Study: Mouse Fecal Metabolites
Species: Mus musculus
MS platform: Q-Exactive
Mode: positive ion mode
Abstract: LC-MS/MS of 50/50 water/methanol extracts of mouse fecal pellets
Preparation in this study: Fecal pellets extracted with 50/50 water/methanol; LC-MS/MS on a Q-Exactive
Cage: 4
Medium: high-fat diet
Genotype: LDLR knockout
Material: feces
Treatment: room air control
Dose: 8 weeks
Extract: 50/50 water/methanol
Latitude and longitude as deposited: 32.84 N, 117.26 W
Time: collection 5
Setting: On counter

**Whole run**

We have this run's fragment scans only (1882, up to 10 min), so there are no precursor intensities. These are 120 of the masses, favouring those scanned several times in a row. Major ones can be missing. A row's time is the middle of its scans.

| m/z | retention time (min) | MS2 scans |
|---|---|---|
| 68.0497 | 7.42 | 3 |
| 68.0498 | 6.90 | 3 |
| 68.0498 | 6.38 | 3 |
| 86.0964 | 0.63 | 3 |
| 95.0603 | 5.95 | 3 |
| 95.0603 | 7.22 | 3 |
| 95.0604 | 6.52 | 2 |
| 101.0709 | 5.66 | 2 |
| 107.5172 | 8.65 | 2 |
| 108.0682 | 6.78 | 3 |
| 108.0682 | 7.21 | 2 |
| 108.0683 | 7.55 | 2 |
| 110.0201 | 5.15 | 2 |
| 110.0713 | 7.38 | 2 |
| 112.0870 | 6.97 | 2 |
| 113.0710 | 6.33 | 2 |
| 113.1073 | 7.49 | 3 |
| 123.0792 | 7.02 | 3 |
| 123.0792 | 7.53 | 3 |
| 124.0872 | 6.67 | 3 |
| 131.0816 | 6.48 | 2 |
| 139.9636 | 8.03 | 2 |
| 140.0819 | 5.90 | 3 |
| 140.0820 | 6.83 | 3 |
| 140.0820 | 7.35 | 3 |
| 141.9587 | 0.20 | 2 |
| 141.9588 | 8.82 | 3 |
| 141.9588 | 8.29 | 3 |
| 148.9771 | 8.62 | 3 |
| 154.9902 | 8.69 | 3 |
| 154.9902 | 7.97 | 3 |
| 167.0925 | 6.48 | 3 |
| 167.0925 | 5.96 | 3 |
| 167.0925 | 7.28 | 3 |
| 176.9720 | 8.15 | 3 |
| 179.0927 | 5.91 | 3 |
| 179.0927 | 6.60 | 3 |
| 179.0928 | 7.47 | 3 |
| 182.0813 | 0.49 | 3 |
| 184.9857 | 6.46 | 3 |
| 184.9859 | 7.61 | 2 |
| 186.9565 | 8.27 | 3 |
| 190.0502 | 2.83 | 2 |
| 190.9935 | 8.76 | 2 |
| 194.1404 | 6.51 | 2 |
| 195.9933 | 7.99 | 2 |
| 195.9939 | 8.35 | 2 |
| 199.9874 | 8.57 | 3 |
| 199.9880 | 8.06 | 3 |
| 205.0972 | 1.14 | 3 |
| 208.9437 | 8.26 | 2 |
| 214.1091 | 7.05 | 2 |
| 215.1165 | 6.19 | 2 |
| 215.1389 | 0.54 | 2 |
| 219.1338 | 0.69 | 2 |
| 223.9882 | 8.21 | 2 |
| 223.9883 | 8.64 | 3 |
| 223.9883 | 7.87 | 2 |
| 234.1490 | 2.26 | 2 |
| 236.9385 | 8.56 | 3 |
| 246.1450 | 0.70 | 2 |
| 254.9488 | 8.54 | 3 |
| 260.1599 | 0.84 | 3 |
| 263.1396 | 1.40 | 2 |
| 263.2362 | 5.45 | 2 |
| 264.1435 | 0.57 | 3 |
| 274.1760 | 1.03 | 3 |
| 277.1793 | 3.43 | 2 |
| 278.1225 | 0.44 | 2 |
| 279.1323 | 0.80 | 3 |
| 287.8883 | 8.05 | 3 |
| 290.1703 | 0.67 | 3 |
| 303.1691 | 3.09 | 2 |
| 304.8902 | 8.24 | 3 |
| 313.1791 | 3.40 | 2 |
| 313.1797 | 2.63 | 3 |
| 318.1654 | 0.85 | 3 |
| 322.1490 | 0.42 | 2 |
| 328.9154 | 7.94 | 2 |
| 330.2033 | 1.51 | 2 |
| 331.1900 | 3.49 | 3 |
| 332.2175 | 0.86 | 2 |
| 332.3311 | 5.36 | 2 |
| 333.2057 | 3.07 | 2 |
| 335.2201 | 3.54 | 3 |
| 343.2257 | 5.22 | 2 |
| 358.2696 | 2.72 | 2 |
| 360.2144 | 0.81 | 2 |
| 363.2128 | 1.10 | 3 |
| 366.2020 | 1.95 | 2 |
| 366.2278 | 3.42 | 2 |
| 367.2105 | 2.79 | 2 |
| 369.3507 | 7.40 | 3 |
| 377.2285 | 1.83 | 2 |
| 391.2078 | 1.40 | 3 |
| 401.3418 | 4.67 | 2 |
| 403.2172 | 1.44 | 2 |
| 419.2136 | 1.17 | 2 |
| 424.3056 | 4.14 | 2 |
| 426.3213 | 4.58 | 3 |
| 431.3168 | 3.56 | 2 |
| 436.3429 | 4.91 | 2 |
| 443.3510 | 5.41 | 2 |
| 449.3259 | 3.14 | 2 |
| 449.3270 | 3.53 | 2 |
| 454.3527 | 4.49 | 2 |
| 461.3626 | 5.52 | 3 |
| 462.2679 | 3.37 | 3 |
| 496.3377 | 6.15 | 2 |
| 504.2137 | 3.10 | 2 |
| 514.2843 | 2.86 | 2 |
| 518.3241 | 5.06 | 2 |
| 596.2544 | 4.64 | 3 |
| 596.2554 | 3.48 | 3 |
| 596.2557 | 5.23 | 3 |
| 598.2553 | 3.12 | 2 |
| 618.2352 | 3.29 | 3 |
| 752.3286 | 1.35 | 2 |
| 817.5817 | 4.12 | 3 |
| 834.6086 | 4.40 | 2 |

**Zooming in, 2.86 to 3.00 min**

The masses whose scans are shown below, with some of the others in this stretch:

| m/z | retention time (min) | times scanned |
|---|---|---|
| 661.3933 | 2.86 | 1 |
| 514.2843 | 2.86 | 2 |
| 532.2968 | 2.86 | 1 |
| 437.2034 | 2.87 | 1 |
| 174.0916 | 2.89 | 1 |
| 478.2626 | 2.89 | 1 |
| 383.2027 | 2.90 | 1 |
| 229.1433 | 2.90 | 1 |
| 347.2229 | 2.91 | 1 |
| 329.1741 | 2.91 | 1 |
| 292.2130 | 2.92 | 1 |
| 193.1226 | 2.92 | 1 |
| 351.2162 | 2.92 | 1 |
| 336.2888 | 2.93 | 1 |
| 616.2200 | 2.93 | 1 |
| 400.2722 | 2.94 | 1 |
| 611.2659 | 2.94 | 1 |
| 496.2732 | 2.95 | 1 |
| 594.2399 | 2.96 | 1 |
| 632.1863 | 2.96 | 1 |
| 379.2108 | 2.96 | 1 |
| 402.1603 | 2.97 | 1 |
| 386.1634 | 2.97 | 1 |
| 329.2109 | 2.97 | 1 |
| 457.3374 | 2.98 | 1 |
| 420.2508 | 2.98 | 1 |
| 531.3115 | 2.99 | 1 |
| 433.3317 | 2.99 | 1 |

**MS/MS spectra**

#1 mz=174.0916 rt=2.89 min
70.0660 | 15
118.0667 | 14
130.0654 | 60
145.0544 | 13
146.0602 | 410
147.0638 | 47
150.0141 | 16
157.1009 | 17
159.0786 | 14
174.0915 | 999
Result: Ion C11H12NO+, likely [M+H]+ of C11H11NO; structure open.
Fragment ions: 130.0654 C9H8N+ (C2H4O lost); 146.0602 C9H8NO+ (C2H4 lost); 174.0915 C11H12NO+ precursor

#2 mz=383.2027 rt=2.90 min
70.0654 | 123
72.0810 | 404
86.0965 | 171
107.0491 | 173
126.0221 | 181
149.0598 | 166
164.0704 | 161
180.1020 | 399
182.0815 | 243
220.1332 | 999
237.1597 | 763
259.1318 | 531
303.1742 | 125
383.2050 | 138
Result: Low-mass fragments fit 86.0965 C5H12N+, 72.0810 C4H10N+, 70.0654 C4H8N+.

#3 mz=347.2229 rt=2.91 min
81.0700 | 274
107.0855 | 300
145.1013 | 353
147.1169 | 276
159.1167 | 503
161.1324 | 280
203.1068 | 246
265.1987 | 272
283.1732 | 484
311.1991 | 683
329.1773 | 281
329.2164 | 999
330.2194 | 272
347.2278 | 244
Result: Ion C21H31O4+, likely [M+H]+ of C21H30O4; structure open.
Fragment ions: 81.0700 C6H9+; 107.0855 C8H11+; 145.1013 C11H13+; 147.1169 C11H15+; 159.1167 C12H15+; 161.1324 C12H17+; 203.1068 C13H15O2+; 311.1991 C21H27O2+ (2 H2O lost)

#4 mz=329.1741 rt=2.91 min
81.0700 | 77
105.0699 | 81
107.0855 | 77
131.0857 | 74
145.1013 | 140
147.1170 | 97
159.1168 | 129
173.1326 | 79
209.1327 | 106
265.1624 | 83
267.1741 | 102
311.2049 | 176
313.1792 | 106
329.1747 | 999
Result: Low-mass fragments fit 173.1326 C13H17+, 159.1168 C12H15+, 147.1170 C11H15+, 145.1013 C11H13+, 131.0857 C10H11+, 107.0855 C8H11+, 105.0699 C8H9+, 81.0700 C6H9+.

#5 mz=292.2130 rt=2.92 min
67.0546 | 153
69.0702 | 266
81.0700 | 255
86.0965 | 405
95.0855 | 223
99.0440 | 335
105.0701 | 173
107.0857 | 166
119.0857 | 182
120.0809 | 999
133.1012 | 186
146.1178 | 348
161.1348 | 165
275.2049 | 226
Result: Formula candidates: C14H30NO5+, score 0.22. Low-mass fragments fit 86.0965 C5H12N+, 81.0700 C6H9+, 69.0702 C5H9+, 67.0546 C5H7+.

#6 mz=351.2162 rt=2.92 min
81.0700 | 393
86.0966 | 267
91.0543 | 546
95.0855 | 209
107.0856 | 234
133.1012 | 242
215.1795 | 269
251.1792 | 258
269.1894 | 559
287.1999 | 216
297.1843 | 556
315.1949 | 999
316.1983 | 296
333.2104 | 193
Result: Precursor loses 2 H2O to 315.1949, 3 H2O to 297.1843, CH2O2 + H2O to 287.1999. Low-mass fragments fit 133.1012 C10H13+, 107.0856 C8H11+, 95.0855 C7H11+, 91.0543 C7H7+, 86.0966 C5H12N+, 81.0700 C6H9+.

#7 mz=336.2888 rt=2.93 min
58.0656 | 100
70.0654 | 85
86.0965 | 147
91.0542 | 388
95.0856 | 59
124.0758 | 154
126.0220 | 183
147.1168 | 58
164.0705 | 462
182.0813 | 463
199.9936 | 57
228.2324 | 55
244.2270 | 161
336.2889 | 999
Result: Ion C21H38NO2+, likely [M]+ of C21H38NO2; structure open.
Possible structures for C21H38NO2 [M]+ (probability): C[N+](C)(CCCCCCCCCCC(O)CO)Cc1ccccc1 (in silico) (0.20); other (0.80)
Fragment ions: 58.0656 C3H8N+; 70.0654 C4H8N+; 86.0965 C5H12N+; 91.0542 C7H7+; 95.0856 C7H11+; 124.0758 C7H10NO+; 147.1168 C11H15+; 228.2324 C14H30NO+; 244.2270 C14H30NO2+ (C7H8 lost); 336.2889 C21H38NO2+ precursor

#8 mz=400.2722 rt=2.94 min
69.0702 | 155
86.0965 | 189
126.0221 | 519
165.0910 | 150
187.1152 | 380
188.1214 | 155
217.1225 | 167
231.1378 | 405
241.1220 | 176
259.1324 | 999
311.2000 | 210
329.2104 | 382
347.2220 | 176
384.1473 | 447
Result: Ion formula probably C21H38NO6+. A better scan would help confirm this. Some main peaks are unassigned, so the spectrum may be mixed.

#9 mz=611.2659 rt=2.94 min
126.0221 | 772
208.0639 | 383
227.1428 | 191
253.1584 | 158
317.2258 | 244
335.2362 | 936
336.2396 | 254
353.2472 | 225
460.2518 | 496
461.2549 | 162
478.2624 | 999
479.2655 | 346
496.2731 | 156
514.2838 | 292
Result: Ion C26H47N2O10S2+, likely [M+NH4]+ of C26H43NO10S2; structure open.
Fragment ions: 126.0221 C2H8NO3S+; 208.0639 C7H14NO4S+; 227.1428 C16H19O+; 496.2731 C23H46NO6S2+; 514.2838 C26H44NO7S+ (H3NO3S lost)

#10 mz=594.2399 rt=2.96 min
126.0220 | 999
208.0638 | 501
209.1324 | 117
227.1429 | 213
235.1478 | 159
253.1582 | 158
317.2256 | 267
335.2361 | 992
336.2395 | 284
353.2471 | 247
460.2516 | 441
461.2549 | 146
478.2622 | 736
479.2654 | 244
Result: Appears at about the same time as scan 9, and together they fit one molecule, C26H43NO10S2, as [M+NH4]+ there and [M+H]+ here. So this ion is probably C26H44NO10S2+.
Fragment ions: 126.0220 C2H8NO3S+; 208.0638 C7H14NO4S+; 209.1324 C16H17+; 227.1429 C16H19O+; 235.1478 C18H19+; 253.1582 C18H21O+; 317.2256 C24H29+; 335.2361 C24H31O+; 353.2471 C24H33O2+

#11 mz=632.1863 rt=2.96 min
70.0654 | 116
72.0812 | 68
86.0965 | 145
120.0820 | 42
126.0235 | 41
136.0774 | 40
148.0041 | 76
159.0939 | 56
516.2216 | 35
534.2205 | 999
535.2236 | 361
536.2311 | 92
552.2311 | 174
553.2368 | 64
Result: Precursor loses SO3 to 552.2311. Low-mass fragments fit 86.0965 C5H12N+, 72.0812 C4H10N+, 70.0654 C4H8N+.

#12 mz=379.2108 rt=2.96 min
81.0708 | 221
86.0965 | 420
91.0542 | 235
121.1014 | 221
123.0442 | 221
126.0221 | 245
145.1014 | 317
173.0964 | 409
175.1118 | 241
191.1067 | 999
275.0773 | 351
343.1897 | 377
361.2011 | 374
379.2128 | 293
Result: Formula candidates: C22H27N4O2+, score 0.10. Precursor loses H2O to 361.2011, 2 H2O to 343.1897. Low-mass fragments fit 145.1014 C11H13+, 121.1014 C9H13+, 91.0542 C7H7+, 86.0965 C5H12N+, 81.0708 C6H9+.

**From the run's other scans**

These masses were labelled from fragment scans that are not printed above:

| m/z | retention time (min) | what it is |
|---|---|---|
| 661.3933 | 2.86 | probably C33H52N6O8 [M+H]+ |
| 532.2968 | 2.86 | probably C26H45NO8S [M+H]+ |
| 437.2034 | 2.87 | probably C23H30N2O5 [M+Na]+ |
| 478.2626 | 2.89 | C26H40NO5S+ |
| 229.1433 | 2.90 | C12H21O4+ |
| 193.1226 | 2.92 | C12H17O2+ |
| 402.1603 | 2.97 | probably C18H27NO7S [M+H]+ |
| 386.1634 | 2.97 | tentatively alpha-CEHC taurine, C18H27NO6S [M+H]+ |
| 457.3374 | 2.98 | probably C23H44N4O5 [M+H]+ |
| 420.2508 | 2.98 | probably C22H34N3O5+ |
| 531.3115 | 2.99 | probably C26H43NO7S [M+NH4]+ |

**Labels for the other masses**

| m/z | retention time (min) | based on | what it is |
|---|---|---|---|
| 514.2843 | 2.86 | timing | probably [M+H-H2O]+ of the molecule that gives 532.2968 (C26H45NO8S) |
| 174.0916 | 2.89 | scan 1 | probably C11H11NO [M+H]+ |
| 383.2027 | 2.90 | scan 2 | unknown |
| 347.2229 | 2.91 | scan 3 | probably C21H30O4 [M+H]+ |
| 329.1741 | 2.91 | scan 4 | unknown |
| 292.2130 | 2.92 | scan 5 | unknown |
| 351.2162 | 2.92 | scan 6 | unknown |
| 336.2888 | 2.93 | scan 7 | probably C21H38NO2 [M]+ |
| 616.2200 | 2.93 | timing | probably [M+Na]+ of the molecule that gives 594.2399 (C26H43NO10S2) |
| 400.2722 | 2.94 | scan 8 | tentatively C21H38NO6+ (the spectrum may be mixed) |
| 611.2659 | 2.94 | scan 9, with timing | probably [M+NH4]+ of the molecule that gives 594.2399 (C26H43NO10S2) |
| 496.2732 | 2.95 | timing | probably [M+H-H2O]+ of the molecule that gives 531.3115 (C26H43NO7S) |
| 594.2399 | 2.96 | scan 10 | probably C26H43NO10S2 [M+H]+ |
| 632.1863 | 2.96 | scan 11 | unknown |
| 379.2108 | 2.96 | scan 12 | unknown |
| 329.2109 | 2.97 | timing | probably [M+H-H2O]+ of the molecule that gives 347.2229 (C21H30O4) |
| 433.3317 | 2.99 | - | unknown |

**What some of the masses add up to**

- At 2.86 min, 2 masses probably come from one molecule, C26H45NO8S: 532.2968 [M+H]+ and 514.2843 [M+H-H2O]+.
- At 2.91 min, 2 masses probably come from one molecule, C21H30O4: 347.2229 [M+H]+ and 329.2109 [M+H-H2O]+.
- At 2.96 min, 3 masses probably come from one molecule, C26H43NO10S2: 594.2399 [M+H]+, 616.2200 [M+Na]+ and 611.2659 [M+NH4]+.
- At 2.99 min, 2 masses probably come from one molecule, C26H43NO7S: 531.3115 [M+NH4]+ and 496.2732 [M+H-H2O]+.